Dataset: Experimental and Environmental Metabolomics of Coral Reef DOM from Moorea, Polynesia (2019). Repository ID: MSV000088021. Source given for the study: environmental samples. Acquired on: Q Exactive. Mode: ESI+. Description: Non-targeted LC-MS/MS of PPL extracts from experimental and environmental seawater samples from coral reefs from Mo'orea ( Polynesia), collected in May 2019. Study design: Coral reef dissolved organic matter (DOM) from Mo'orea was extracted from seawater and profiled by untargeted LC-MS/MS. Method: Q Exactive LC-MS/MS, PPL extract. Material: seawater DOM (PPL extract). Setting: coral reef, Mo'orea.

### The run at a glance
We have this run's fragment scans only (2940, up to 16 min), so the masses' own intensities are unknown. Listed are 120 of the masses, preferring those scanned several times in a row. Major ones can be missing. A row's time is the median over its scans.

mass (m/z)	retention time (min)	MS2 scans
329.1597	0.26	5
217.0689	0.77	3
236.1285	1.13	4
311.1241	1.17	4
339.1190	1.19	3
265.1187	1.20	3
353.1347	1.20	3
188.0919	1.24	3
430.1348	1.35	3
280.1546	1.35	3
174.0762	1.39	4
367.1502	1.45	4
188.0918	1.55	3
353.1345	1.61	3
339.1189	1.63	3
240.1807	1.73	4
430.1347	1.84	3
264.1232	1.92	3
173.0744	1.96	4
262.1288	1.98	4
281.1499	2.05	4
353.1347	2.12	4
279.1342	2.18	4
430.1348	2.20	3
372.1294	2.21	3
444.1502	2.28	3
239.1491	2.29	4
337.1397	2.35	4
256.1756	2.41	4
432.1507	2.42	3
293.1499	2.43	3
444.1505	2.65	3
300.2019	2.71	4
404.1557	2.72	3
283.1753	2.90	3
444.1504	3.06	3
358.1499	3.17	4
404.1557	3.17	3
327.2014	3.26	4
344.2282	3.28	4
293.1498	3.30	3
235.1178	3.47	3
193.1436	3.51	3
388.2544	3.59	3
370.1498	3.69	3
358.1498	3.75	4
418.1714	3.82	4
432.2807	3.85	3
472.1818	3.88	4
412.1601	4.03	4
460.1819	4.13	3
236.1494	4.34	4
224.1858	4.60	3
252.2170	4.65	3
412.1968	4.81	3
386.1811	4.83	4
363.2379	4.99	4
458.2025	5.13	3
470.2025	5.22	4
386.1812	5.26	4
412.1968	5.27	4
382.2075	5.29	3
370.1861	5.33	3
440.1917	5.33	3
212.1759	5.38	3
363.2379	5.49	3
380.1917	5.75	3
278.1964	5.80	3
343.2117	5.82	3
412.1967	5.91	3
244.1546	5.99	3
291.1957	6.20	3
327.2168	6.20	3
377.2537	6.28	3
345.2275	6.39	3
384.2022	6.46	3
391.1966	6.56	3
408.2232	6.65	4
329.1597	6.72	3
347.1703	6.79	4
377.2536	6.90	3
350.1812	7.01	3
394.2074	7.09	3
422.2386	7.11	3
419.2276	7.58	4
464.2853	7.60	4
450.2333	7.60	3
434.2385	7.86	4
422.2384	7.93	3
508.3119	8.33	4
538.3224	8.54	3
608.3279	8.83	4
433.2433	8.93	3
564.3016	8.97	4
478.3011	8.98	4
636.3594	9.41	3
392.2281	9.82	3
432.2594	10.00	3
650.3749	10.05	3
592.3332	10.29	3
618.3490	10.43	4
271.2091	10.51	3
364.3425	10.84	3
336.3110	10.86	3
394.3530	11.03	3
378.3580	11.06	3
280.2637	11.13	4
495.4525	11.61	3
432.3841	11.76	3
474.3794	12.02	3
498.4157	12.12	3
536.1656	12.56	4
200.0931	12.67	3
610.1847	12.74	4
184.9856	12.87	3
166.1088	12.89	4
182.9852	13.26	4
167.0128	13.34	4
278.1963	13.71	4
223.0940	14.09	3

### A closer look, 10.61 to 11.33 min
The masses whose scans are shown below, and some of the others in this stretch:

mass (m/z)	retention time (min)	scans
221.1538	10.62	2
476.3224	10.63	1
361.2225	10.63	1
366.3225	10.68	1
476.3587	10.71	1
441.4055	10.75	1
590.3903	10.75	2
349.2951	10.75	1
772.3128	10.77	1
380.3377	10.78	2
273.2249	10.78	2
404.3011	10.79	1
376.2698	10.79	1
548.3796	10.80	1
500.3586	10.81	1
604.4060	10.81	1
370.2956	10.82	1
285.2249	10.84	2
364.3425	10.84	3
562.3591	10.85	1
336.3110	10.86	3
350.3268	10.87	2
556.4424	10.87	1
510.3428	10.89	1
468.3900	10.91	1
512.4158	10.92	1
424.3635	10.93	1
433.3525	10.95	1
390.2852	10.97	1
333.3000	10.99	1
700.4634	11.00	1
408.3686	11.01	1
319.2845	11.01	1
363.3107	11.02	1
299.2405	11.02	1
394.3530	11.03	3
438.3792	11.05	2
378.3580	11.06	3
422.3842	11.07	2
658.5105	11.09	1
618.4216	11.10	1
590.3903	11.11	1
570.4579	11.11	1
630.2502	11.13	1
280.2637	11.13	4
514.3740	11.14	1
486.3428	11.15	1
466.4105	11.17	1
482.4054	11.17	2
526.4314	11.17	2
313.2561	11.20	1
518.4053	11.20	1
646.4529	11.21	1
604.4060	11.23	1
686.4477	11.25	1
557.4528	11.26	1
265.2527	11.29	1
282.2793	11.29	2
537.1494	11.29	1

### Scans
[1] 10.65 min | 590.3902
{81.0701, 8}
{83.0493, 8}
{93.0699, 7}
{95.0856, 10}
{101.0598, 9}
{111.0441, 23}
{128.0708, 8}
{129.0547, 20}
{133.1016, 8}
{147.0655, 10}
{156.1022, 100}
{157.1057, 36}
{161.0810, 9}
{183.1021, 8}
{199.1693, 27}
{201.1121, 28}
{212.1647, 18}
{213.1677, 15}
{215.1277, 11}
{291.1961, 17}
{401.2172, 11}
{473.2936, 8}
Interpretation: Best ion formula, uncertain: C30H56NO10+. A better scan would help confirm this. Confidence 0.90.
Assigned peaks:
- 81.0701: C6H9+
- 83.0493: C5H7O+
- 93.0699: C7H9+
- 95.0856: C7H11+
- 101.0598: C5H9O2+
- 111.0441: C6H7O2+
- 133.1016: C10H13+
- 156.1022: C8H14NO2+
- 161.0810: C7H13O4+
- 183.1021: C10H15O3+
- 199.1693: C12H23O2+
- 201.1121: C10H17O4+
- 212.1647: C12H22NO2+
- 215.1277: C11H19O4+
- 291.1961: C18H27O3+
- 401.2172: C20H33O8+

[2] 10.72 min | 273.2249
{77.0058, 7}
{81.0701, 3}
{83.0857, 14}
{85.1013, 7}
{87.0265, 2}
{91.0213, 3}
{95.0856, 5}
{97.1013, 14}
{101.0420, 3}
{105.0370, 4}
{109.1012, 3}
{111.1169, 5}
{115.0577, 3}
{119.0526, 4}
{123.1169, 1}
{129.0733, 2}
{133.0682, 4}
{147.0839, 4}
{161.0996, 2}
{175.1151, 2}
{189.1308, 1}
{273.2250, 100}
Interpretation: Ion C16H33OS+, likely [M+H]+ of C16H32OS; structure open. Confidence 0.90.
Assigned peaks:
- 77.0058: C2H5OS+
- 81.0701: C6H9+
- 83.0857: C6H11+
- 85.1013: C6H13+
- 87.0265: C4H7S+
- 91.0213: C3H7OS+
- 95.0856: C7H11+
- 97.1013: C7H13+
- 101.0420: C5H9S+
- 105.0370: C4H9OS+
- 109.1012: C8H13+
- 111.1169: C8H15+
- 115.0577: C6H11S+
- 119.0526: C5H11OS+
- 123.1169: C9H15+
- 129.0733: C7H13S+
- 133.0682: C6H13OS+
- 161.0996: C8H17OS+
- 175.1151: C9H19OS+ (C7H14 lost)
- 189.1308: C10H21OS+ (C6H12 lost)
- 273.2250: precursor

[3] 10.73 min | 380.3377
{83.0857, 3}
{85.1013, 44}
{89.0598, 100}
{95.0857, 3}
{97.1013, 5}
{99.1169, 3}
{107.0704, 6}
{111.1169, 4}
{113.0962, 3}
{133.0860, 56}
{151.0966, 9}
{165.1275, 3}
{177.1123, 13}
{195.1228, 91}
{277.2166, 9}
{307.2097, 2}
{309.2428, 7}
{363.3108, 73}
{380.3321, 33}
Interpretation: Likely 3,6,9,12-Tetraoxatetracosan-1-ol, CCCCCCCCCCCCOCCOCCOCCOCCO or a close isomer (C20H42O5, [M+NH4]+). Confidence 0.83. Class: Organooxygen compounds.
Assigned peaks:
- 85.1013: C6H13+
- 97.1013: C7H13+
- 107.0704: C4H11O3+
- 111.1169: C8H15+
- 151.0966: C6H15O4+
- 195.1228: C8H19O5+
- 363.3108: C20H43O5+ (NH3 lost)

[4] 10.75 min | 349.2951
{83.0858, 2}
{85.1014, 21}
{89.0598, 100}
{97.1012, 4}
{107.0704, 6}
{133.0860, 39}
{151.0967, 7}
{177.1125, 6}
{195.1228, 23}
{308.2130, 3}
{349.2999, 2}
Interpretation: Ion C19H41O5+, likely [M+H]+ of C19H40O5; structure open. Confidence 0.99. Class: Organooxygen compounds.
Assigned peaks:
- 85.1014: C6H13+
- 107.0704: C4H11O3+
- 151.0967: C6H15O4+
- 195.1228: C8H19O5+
Chance of each structure for C19H40O5 [M+H]+:
- 2-[2-[2-(2-undecoxyethoxy)ethoxy]ethoxy]ethanol, CCCCCCCCCCCOCCOCCOCCOCCO: 43%
- 2-[2-[2-[2-(3-methyldecoxy)ethoxy]ethoxy]ethoxy]ethanol, CCCCCCCC(C)CCOCCOCCOCCOCCO: 6%
- 2-[2-[2-[2-(2-methyldecoxy)ethoxy]ethoxy]ethoxy]ethanol, CCCCCCCCC(C)COCCOCCOCCOCCO: 5%
- 2-[2-[2-[2-(9-methyldecoxy)ethoxy]ethoxy]ethoxy]ethanol, CC(C)CCCCCCCCOCCOCCOCCOCCO: 4%
- 2-[2-[2-[2-(4-methyldecoxy)ethoxy]ethoxy]ethoxy]ethanol, CCCCCCC(C)CCCOCCOCCOCCOCCO: 3%
- none of these: 39%

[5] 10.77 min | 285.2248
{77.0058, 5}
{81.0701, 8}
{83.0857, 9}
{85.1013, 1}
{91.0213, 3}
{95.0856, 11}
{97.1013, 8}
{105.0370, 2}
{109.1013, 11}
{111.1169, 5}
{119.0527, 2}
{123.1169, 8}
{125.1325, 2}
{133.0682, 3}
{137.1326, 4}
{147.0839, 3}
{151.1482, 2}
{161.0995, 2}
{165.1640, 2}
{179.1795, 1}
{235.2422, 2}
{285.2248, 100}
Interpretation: Ion C17H33OS+, likely [M+H]+ of C17H32OS; structure open. Confidence 0.91.
Assigned peaks:
- 77.0058: C2H5OS+
- 81.0701: C6H9+
- 83.0857: C6H11+
- 85.1013: C6H13+
- 91.0213: C3H7OS+
- 95.0856: C7H11+
- 97.1013: C7H13+
- 105.0370: C4H9OS+
- 109.1013: C8H13+
- 111.1169: C8H15+
- 119.0527: C5H11OS+
- 123.1169: C9H15+
- 125.1325: C9H17+
- 133.0682: C6H13OS+
- 137.1326: C10H17+
- 151.1482: C11H19+
- 161.0995: C8H17OS+
- 165.1640: C12H21+
- 179.1795: C13H23+
- 235.2422: C17H31+ (H2OS lost)
- 285.2248: precursor

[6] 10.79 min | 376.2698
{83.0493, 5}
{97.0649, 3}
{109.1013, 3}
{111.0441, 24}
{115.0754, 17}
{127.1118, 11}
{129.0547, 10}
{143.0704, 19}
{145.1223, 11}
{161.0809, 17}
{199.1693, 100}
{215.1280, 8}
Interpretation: Ion C19H38NO6+, likely [M+NH4]+ of C19H34O6; structure open. Confidence 0.98. Class: Fatty Acyls.
Assigned peaks:
- 83.0493: C5H7O+
- 111.0441: C6H7O2+
- 115.0754: C6H11O2+
- 127.1118: C8H15O+
- 143.0704: C7H11O3+
- 145.1223: C8H17O2+
- 161.0809: C7H13O4+
- 199.1693: C12H23O2+
- 215.1280: C11H19O4+

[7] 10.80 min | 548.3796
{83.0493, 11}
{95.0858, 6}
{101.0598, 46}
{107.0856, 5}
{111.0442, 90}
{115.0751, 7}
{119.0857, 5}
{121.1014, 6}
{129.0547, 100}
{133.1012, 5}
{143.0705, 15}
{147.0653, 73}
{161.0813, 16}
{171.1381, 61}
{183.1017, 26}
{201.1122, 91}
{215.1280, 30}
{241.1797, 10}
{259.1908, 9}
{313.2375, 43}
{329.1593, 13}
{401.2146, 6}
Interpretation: Ion C28H54NO9+, likely [M+NH4]+ of C28H50O9; structure open. Confidence 0.98.
Assigned peaks:
- 83.0493: C5H7O+
- 95.0858: C7H11+
- 101.0598: C5H9O2+
- 107.0856: C8H11+
- 111.0442: C6H7O2+
- 115.0751: C6H11O2+
- 119.0857: C9H11+
- 121.1014: C9H13+
- 133.1012: C10H13+
- 143.0705: C7H11O3+
- 161.0813: C7H13O4+
- 171.1381: C10H19O2+
- 183.1017: C10H15O3+
- 201.1122: C10H17O4+
- 215.1280: C11H19O4+
- 241.1797: C14H25O3+
- 259.1908: C14H27O4+
- 313.2375: C18H33O4+

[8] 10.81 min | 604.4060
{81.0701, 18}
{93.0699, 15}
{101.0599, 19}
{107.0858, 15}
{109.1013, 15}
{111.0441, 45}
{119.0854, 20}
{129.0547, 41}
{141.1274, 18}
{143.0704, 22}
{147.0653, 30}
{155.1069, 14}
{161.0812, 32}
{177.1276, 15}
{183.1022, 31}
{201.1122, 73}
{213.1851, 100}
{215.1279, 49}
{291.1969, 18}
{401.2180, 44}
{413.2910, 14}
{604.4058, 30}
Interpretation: Ion C31H58NO10+, likely [M+NH4]+ of C31H54O10; structure open. Confidence 0.95.
Assigned peaks:
- 81.0701: C6H9+
- 93.0699: C7H9+
- 101.0599: C5H9O2+
- 107.0858: C8H11+
- 109.1013: C8H13+
- 111.0441: C6H7O2+
- 119.0854: C9H11+
- 141.1274: C9H17O+
- 143.0704: C7H11O3+
- 155.1069: C9H15O2+
- 161.0812: C7H13O4+
- 177.1276: C12H17O+
- 183.1022: C10H15O3+
- 201.1122: C10H17O4+
- 213.1851: C13H25O2+
- 215.1279: C11H19O4+
- 401.2180: C20H33O8+
- 413.2910: C23H41O6+
- 604.4058: precursor

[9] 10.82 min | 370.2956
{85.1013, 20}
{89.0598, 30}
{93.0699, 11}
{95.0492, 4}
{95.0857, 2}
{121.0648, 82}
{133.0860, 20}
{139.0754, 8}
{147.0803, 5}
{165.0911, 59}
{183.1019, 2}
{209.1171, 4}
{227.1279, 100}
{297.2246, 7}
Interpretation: Ion C21H40NO4+, likely [M+NH4]+ of C21H36O4; structure open. Confidence 0.99. Class: Phenol ethers.
Assigned peaks:
- 85.1013: C6H13+
- 93.0699: C7H9+
- 95.0492: C6H7O+
- 121.0648: C8H9O+
- 139.0754: C8H11O2+
- 165.0911: C10H13O2+
- 227.1279: C12H19O4+
Chance of each structure for C21H36O4 [M+NH4]+:
- CCCCCCC(C)(C)c1ccc(OCCOCCOCCO)cc1: 29%
- none of these: 71%

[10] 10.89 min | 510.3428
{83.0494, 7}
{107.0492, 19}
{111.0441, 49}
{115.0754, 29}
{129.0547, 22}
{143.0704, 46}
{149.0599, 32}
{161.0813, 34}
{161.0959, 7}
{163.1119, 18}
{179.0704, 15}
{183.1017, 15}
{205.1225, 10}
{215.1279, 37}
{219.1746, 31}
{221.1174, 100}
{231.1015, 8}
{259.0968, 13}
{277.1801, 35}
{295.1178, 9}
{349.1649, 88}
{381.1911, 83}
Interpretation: Ion C28H48NO7+, likely [M+NH4]+ of C28H44O7; structure open. Confidence 0.95.
Assigned peaks:
- 83.0494: C5H7O+
- 107.0492: C7H7O+
- 111.0441: C6H7O2+
- 115.0754: C6H11O2+
- 143.0704: C7H11O3+
- 149.0599: C9H9O2+
- 161.0813: C7H13O4+
- 161.0959: C11H13O+
- 163.1119: C11H15O+
- 179.0704: C10H11O3+
- 183.1017: C10H15O3+
- 205.1225: C13H17O2+
- 215.1279: C11H19O4+
- 219.1746: C15H23O+
- 221.1174: C13H17O3+
- 231.1015: C14H15O3+
- 259.0968: C15H15O4+
- 277.1801: C17H25O3+
- 295.1178: C15H19O6+
- 381.1911: C20H29O7+

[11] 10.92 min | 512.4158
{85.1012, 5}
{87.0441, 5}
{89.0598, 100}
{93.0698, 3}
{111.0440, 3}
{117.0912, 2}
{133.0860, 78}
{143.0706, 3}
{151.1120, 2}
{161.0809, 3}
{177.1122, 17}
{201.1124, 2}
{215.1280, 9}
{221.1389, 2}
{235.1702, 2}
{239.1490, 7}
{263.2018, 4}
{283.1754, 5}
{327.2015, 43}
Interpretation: Ion C26H58NO8+, likely [M+NH4]+ of C26H54O8; structure open. Confidence 0.93. Class: Organooxygen compounds.
Assigned peaks:
- 85.1012: C6H13+
- 87.0441: C4H7O2+
- 89.0598: C4H9O2+
- 133.0860: C6H13O3+
- 177.1122: C8H17O4+
- 215.1280: C11H19O4+
- 239.1490: C10H23O6+
- 283.1754: C12H27O7+
- 327.2015: C14H31O8+

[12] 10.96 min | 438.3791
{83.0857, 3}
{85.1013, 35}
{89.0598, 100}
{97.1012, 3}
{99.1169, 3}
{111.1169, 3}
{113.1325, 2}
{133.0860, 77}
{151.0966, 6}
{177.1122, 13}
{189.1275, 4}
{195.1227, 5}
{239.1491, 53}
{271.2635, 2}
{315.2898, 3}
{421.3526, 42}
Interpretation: Ion C23H52NO6+, likely [M+NH4]+ of C23H48O6; structure open. Confidence 0.99. Class: Organooxygen compounds.
Assigned peaks:
- 85.1013: C6H13+
- 151.0966: C6H15O4+
- 189.1275: C13H17O+
- 195.1227: C8H19O5+
- 239.1491: C10H23O6+
- 421.3526: C23H49O6+ (NH3 lost)

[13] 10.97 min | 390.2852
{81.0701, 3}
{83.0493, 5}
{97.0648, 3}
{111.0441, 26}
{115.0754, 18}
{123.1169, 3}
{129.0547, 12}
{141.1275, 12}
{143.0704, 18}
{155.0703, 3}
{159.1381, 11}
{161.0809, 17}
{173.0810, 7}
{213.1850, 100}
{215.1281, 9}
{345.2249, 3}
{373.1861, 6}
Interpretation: Ion C20H40NO6+, likely [M+NH4]+ of C20H36O6; structure open. Confidence 0.99. Class: Fatty Acyls.
Assigned peaks:
- 83.0493: C5H7O+
- 111.0441: C6H7O2+
- 115.0754: C6H11O2+
- 141.1275: C9H17O+
- 143.0704: C7H11O3+
- 159.1381: C9H19O2+
- 161.0809: C7H13O4+
- 173.0810: C8H13O4+
- 213.1850: C13H25O2+
- 215.1281: C11H19O4+

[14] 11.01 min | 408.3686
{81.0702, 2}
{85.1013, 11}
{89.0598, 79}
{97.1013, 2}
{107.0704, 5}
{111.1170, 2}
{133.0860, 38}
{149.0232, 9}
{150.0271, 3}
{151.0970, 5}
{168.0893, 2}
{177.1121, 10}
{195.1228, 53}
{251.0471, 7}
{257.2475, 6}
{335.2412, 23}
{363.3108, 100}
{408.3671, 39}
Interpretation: Ion C22H50NO5+, likely [M+NH4]+ of C22H46O5; structure open. Confidence 0.92.
Assigned peaks:
- 85.1013: C6H13+
- 107.0704: C4H11O3+
- 151.0970: C6H15O4+
- 195.1228: C8H19O5+
- 363.3108: C20H43O5+ (C2H7N lost)
- 408.3671: precursor
Chance of each structure for C22H46O5 [M+NH4]+:
- 2-[2-[2-(2-tetradecoxyethoxy)ethoxy]ethoxy]ethanol, CCCCCCCCCCCCCCOCCOCCOCCOCCO: 23%
- none of these: 77%

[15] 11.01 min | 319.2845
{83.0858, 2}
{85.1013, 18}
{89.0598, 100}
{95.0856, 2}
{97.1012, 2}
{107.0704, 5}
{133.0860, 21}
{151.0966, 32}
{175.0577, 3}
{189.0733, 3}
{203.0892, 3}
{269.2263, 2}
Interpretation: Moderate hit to Triethylene Glycol Monododecyl Ether, CCCCCCCCCCCCOCCOCCOCCO; C18H38O4 as [M+H]+. The formula is firmer than the structure. Chain isomers are possible.
Assigned peaks:
- 85.1013: C6H13+
- 97.1012: C7H13+
- 107.0704: C4H11O3+
- 151.0966: C6H15O4+

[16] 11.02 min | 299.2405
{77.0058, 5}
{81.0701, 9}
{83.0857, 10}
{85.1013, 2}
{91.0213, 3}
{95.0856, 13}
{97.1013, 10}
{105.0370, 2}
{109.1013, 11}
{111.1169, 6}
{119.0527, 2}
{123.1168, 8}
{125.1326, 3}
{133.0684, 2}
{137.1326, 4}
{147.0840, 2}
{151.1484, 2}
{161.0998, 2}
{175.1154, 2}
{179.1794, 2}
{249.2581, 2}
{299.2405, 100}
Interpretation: Ion C18H35OS+, likely [M+H]+ of C18H34OS; structure open. Confidence 0.91.
Assigned peaks:
- 77.0058: C2H5OS+
- 81.0701: C6H9+
- 83.0857: C6H11+
- 85.1013: C6H13+
- 91.0213: C3H7OS+
- 95.0856: C7H11+
- 97.1013: C7H13+
- 105.0370: C4H9OS+
- 109.1013: C8H13+
- 111.1169: C8H15+
- 119.0527: C5H11OS+
- 123.1168: C9H15+
- 125.1326: C9H17+
- 133.0684: C6H13OS+
- 137.1326: C10H17+
- 151.1484: C11H19+
- 161.0998: C8H17OS+
- 175.1154: C9H19OS+
- 179.1794: C13H23+
- 249.2581: C18H33+ (H2OS lost)
- 299.2405: precursor

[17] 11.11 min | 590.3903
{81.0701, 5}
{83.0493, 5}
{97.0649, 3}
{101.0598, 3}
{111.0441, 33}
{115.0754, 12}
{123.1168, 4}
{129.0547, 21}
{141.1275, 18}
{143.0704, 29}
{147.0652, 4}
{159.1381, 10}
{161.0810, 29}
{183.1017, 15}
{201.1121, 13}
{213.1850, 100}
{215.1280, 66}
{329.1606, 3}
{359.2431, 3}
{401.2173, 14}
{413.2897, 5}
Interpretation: Ion C30H56NO10+, likely [M+NH4]+ of C30H52O10; structure open. Confidence 0.99.
Assigned peaks:
- 81.0701: C6H9+
- 83.0493: C5H7O+
- 111.0441: C6H7O2+
- 115.0754: C6H11O2+
- 141.1275: C9H17O+
- 143.0704: C7H11O3+
- 159.1381: C9H19O2+
- 161.0810: C7H13O4+
- 183.1017: C10H15O3+
- 201.1121: C10H17O4+
- 213.1850: C13H25O2+
- 215.1280: C11H19O4+
- 401.2173: C20H33O8+
- 413.2897: C23H41O6+

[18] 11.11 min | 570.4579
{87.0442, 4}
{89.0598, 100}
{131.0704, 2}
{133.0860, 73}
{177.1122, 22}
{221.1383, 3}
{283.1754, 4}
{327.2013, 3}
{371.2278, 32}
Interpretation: Ion C29H64NO9+, likely [M+NH4]+ of C29H60O9; structure open. Confidence 0.96. Class: Organooxygen compounds.
Assigned peaks:
- 89.0598: C4H9O2+
- 133.0860: C6H13O3+
- 177.1122: C8H17O4+
- 283.1754: C12H27O7+
- 371.2278: C16H35O9+
Chance of each structure for C29H60O9 [M+NH4]+:
- CCCCCCCCCCCC(C)OCCOCCOCCOCCOCCOCCOCCOCCO: 26%
- CCCCCCCCCCCCCOCCOCCOCCOCCOCCOCCOCCOCCO: 14%
- CCCCCCCCCCC(CC)OCCOCCOCCOCCOCCOCCOCCOCCO (in silico): 4%
- CCCCCCC(CCCCCC)OCCOCCOCCOCCOCCOCCOCCOCCO (in silico): 3%
- none of these: 53%

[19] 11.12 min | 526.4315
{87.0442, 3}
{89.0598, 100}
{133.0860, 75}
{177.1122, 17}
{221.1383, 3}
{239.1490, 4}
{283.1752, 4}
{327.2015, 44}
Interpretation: Ion C27H60NO8+, likely [M+NH4]+ of C27H56O8; structure open. Confidence 0.99. Class: Organooxygen compounds.
Assigned peaks:
- 239.1490: C10H23O6+
- 327.2015: C14H31O8+
Chance of each structure for C27H56O8 [M+NH4]+:
- CCCCCCCCCCCCCOCCOCCOCCOCCOCCOCCOCCO: 19%
- CCCCCCCCCCCC(C)OCCOCCOCCOCCOCCOCCOCCO (in silico): 10%
- none of these: 71%

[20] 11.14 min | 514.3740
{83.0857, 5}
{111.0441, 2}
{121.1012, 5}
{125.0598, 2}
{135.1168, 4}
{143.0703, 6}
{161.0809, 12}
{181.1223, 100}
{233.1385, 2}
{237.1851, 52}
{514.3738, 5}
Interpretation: Best ion formula, uncertain: C28H52NO7+. Confidence 0.83.
Assigned peaks:
- 83.0857: C6H11+
- 121.1012: C9H13+
- 135.1168: C10H15+
- 143.0703: C7H11O3+
- 161.0809: C7H13O4+
- 181.1223: C11H17O2+
- 237.1851: C15H25O2+
- 514.3738: precursor

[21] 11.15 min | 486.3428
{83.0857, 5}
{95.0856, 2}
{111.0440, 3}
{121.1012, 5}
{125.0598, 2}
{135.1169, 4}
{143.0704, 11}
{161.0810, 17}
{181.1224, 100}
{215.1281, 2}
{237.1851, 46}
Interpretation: Ion formula C26H48NO7+; adduct and structure open. Confidence 0.99.
Assigned peaks:
- 83.0857: C6H11+
- 121.1012: C9H13+
- 135.1169: C10H15+
- 143.0704: C7H11O3+
- 161.0810: C7H13O4+
- 181.1224: C11H17O2+
- 237.1851: C15H25O2+

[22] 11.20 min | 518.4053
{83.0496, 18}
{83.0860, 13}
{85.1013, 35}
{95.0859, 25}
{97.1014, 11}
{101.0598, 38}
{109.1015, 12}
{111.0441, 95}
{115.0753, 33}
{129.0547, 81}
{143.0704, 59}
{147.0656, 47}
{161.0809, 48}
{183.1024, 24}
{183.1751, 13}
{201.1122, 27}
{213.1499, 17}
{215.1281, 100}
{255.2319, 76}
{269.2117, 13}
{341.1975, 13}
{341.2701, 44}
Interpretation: Ion C28H56NO7+, likely [M+NH4]+ of C28H52O7; structure open. Confidence 0.97. Class: Fatty Acyls.
Assigned peaks:
- 83.0496: C5H7O+
- 83.0860: C6H11+
- 85.1013: C6H13+
- 95.0859: C7H11+
- 97.1014: C7H13+
- 101.0598: C5H9O2+
- 109.1015: C8H13+
- 111.0441: C6H7O2+
- 115.0753: C6H11O2+
- 143.0704: C7H11O3+
- 161.0809: C7H13O4+
- 183.1024: C10H15O3+
- 183.1751: C12H23O+
- 201.1122: C10H17O4+
- 215.1281: C11H19O4+
- 255.2319: C16H31O2+
- 269.2117: C16H29O3+

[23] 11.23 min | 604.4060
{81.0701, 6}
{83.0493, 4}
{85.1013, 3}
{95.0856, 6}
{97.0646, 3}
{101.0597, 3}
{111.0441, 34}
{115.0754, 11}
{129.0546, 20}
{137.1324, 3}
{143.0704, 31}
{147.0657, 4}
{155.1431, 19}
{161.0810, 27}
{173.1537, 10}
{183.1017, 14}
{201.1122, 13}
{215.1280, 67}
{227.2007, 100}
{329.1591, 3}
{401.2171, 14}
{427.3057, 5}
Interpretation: Ion C31H58NO10+, likely [M+NH4]+ of C31H54O10; structure open. Confidence 1.00.
Assigned peaks:
- 81.0701: C6H9+
- 83.0493: C5H7O+
- 95.0856: C7H11+
- 111.0441: C6H7O2+
- 115.0754: C6H11O2+
- 143.0704: C7H11O3+
- 155.1431: C10H19O+
- 161.0810: C7H13O4+
- 173.1537: C10H21O2+
- 183.1017: C10H15O3+
- 201.1122: C10H17O4+
- 215.1280: C11H19O4+
- 227.2007: C14H27O2+
- 401.2171: C20H33O8+
- 427.3057: C24H43O6+

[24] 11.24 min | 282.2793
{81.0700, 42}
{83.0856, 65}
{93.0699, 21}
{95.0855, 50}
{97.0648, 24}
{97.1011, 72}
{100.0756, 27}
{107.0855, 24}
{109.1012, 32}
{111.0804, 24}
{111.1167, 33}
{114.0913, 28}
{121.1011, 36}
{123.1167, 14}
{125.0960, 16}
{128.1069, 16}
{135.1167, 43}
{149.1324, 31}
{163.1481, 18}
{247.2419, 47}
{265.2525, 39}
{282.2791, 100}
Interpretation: Ion formula C18H36NO+; adduct and structure open. Confidence 1.00. Class: Fatty Acyls.
Assigned peaks:
- 81.0700: C6H9+
- 83.0856: C6H11+
- 93.0699: C7H9+
- 95.0855: C7H11+
- 97.0648: C6H9O+
- 97.1011: C7H13+
- 100.0756: C5H10NO+
- 107.0855: C8H11+
- 109.1012: C8H13+
- 111.0804: C7H11O+
- 111.1167: C8H15+
- 114.0913: C6H12NO+
- 121.1011: C9H13+
- 123.1167: C9H15+
- 125.0960: C8H13O+
- 128.1069: C7H14NO+
- 135.1167: C10H15+
- 149.1324: C11H17+
- 247.2419: C18H31+ (H2O + NH3 lost)
- 265.2525: C18H33O+ (NH3 lost)
- 282.2791: precursor

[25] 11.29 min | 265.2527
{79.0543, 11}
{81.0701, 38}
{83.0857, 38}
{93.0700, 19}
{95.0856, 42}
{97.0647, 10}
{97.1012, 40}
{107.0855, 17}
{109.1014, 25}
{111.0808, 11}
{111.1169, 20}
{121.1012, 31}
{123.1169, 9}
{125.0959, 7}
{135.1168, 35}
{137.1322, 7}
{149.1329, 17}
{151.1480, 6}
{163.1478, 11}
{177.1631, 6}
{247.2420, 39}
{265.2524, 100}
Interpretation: Ion formula C18H33O+; adduct and structure open. Confidence 1.00. Class: Fatty Acyls.
Assigned peaks:
- 79.0543: C6H7+
- 81.0701: C6H9+
- 83.0857: C6H11+
- 93.0700: C7H9+
- 95.0856: C7H11+
- 97.0647: C6H9O+
- 97.1012: C7H13+
- 107.0855: C8H11+
- 109.1014: C8H13+
- 111.0808: C7H11O+
- 111.1169: C8H15+
- 121.1012: C9H13+
- 123.1169: C9H15+
- 125.0959: C8H13O+
- 135.1168: C10H15+
- 137.1322: C10H17+
- 149.1329: C11H17+
- 151.1480: C11H19+
- 163.1478: C12H19+
- 177.1631: C13H21+ (C5H12O lost)
- 247.2420: C18H31+ (H2O lost)
- 265.2524: precursor

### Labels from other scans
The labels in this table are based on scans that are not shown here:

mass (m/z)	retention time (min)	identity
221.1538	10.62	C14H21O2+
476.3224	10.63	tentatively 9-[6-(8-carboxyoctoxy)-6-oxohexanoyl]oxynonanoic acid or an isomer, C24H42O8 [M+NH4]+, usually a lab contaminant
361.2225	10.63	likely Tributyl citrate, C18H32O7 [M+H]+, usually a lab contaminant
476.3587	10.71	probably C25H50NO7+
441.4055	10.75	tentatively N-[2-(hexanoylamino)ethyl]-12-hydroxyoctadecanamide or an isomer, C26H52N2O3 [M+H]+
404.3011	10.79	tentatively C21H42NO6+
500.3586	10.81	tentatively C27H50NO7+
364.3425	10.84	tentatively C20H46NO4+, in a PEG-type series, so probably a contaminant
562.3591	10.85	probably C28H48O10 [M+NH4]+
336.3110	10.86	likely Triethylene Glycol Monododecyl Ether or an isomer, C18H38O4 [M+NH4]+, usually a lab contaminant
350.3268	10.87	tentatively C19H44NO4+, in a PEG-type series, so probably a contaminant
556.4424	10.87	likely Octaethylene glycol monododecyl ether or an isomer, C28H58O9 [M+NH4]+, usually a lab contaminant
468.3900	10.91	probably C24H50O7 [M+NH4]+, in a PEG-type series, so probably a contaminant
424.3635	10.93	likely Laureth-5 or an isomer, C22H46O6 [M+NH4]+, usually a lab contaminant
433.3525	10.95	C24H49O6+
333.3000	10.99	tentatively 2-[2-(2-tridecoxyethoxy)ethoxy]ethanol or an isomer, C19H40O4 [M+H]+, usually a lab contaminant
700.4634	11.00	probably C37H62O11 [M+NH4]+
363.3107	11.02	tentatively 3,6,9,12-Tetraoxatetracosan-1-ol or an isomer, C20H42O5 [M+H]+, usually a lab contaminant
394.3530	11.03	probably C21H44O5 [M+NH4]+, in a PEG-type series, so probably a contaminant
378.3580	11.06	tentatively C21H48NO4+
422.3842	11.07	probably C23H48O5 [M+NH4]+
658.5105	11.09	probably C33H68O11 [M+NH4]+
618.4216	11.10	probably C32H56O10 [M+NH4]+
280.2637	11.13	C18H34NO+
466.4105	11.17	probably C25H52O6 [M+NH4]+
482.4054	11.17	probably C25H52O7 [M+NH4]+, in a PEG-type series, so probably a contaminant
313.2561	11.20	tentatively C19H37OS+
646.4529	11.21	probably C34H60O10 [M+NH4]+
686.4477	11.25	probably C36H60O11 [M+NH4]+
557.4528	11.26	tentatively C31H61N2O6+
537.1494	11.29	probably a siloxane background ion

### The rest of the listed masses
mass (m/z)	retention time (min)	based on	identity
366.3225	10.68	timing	probably [M+NH4]+ of the molecule that gives 349.2951 (C19H40O5)
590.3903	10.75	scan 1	tentatively C30H56NO10+
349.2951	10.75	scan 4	probably C19H40O5 [M+H]+
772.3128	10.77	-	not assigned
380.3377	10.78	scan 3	likely 3,6,9,12-Tetraoxatetracosan-1-ol or an isomer, C20H42O5 [M+NH4]+, usually a lab contaminant
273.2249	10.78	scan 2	probably C16H32OS [M+H]+
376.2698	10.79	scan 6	probably C19H34O6 [M+NH4]+
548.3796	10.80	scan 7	probably C28H50O9 [M+NH4]+
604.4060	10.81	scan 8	probably C31H54O10 [M+NH4]+
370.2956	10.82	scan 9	probably C21H36O4 [M+NH4]+
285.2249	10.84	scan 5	probably C17H32OS [M+H]+
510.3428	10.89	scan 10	probably C28H44O7 [M+NH4]+
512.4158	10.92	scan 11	probably C26H54O8 [M+NH4]+, in a PEG-type series, so probably a contaminant
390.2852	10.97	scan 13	probably C20H36O6 [M+NH4]+
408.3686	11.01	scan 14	probably C22H46O5 [M+NH4]+, in a PEG-type series, so probably a contaminant
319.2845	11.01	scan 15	tentatively Triethylene Glycol Monododecyl Ether or an isomer, C18H38O4 [M+H]+, usually a lab contaminant
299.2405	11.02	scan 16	probably C18H34OS [M+H]+
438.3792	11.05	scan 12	probably C23H48O6 [M+NH4]+, in a PEG-type series, so probably a contaminant
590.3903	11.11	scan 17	probably C30H52O10 [M+NH4]+
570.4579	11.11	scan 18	probably C29H60O9 [M+NH4]+, in a PEG-type series, so probably a contaminant
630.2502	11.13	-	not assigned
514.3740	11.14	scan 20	tentatively C28H52NO7+
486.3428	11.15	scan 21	C26H48NO7+
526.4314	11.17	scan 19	probably C27H56O8 [M+NH4]+, in a PEG-type series, so probably a contaminant
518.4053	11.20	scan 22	probably C28H52O7 [M+NH4]+
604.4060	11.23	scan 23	probably C31H54O10 [M+NH4]+
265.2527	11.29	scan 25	C18H33O+
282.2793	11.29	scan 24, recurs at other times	C18H36NO+ (perhaps background, or a peak's tail)

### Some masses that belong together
- At 10.75 min, 2 masses probably come from one molecule, C19H40O5: 349.2951 [M+H]+ and 366.3225 [M+NH4]+.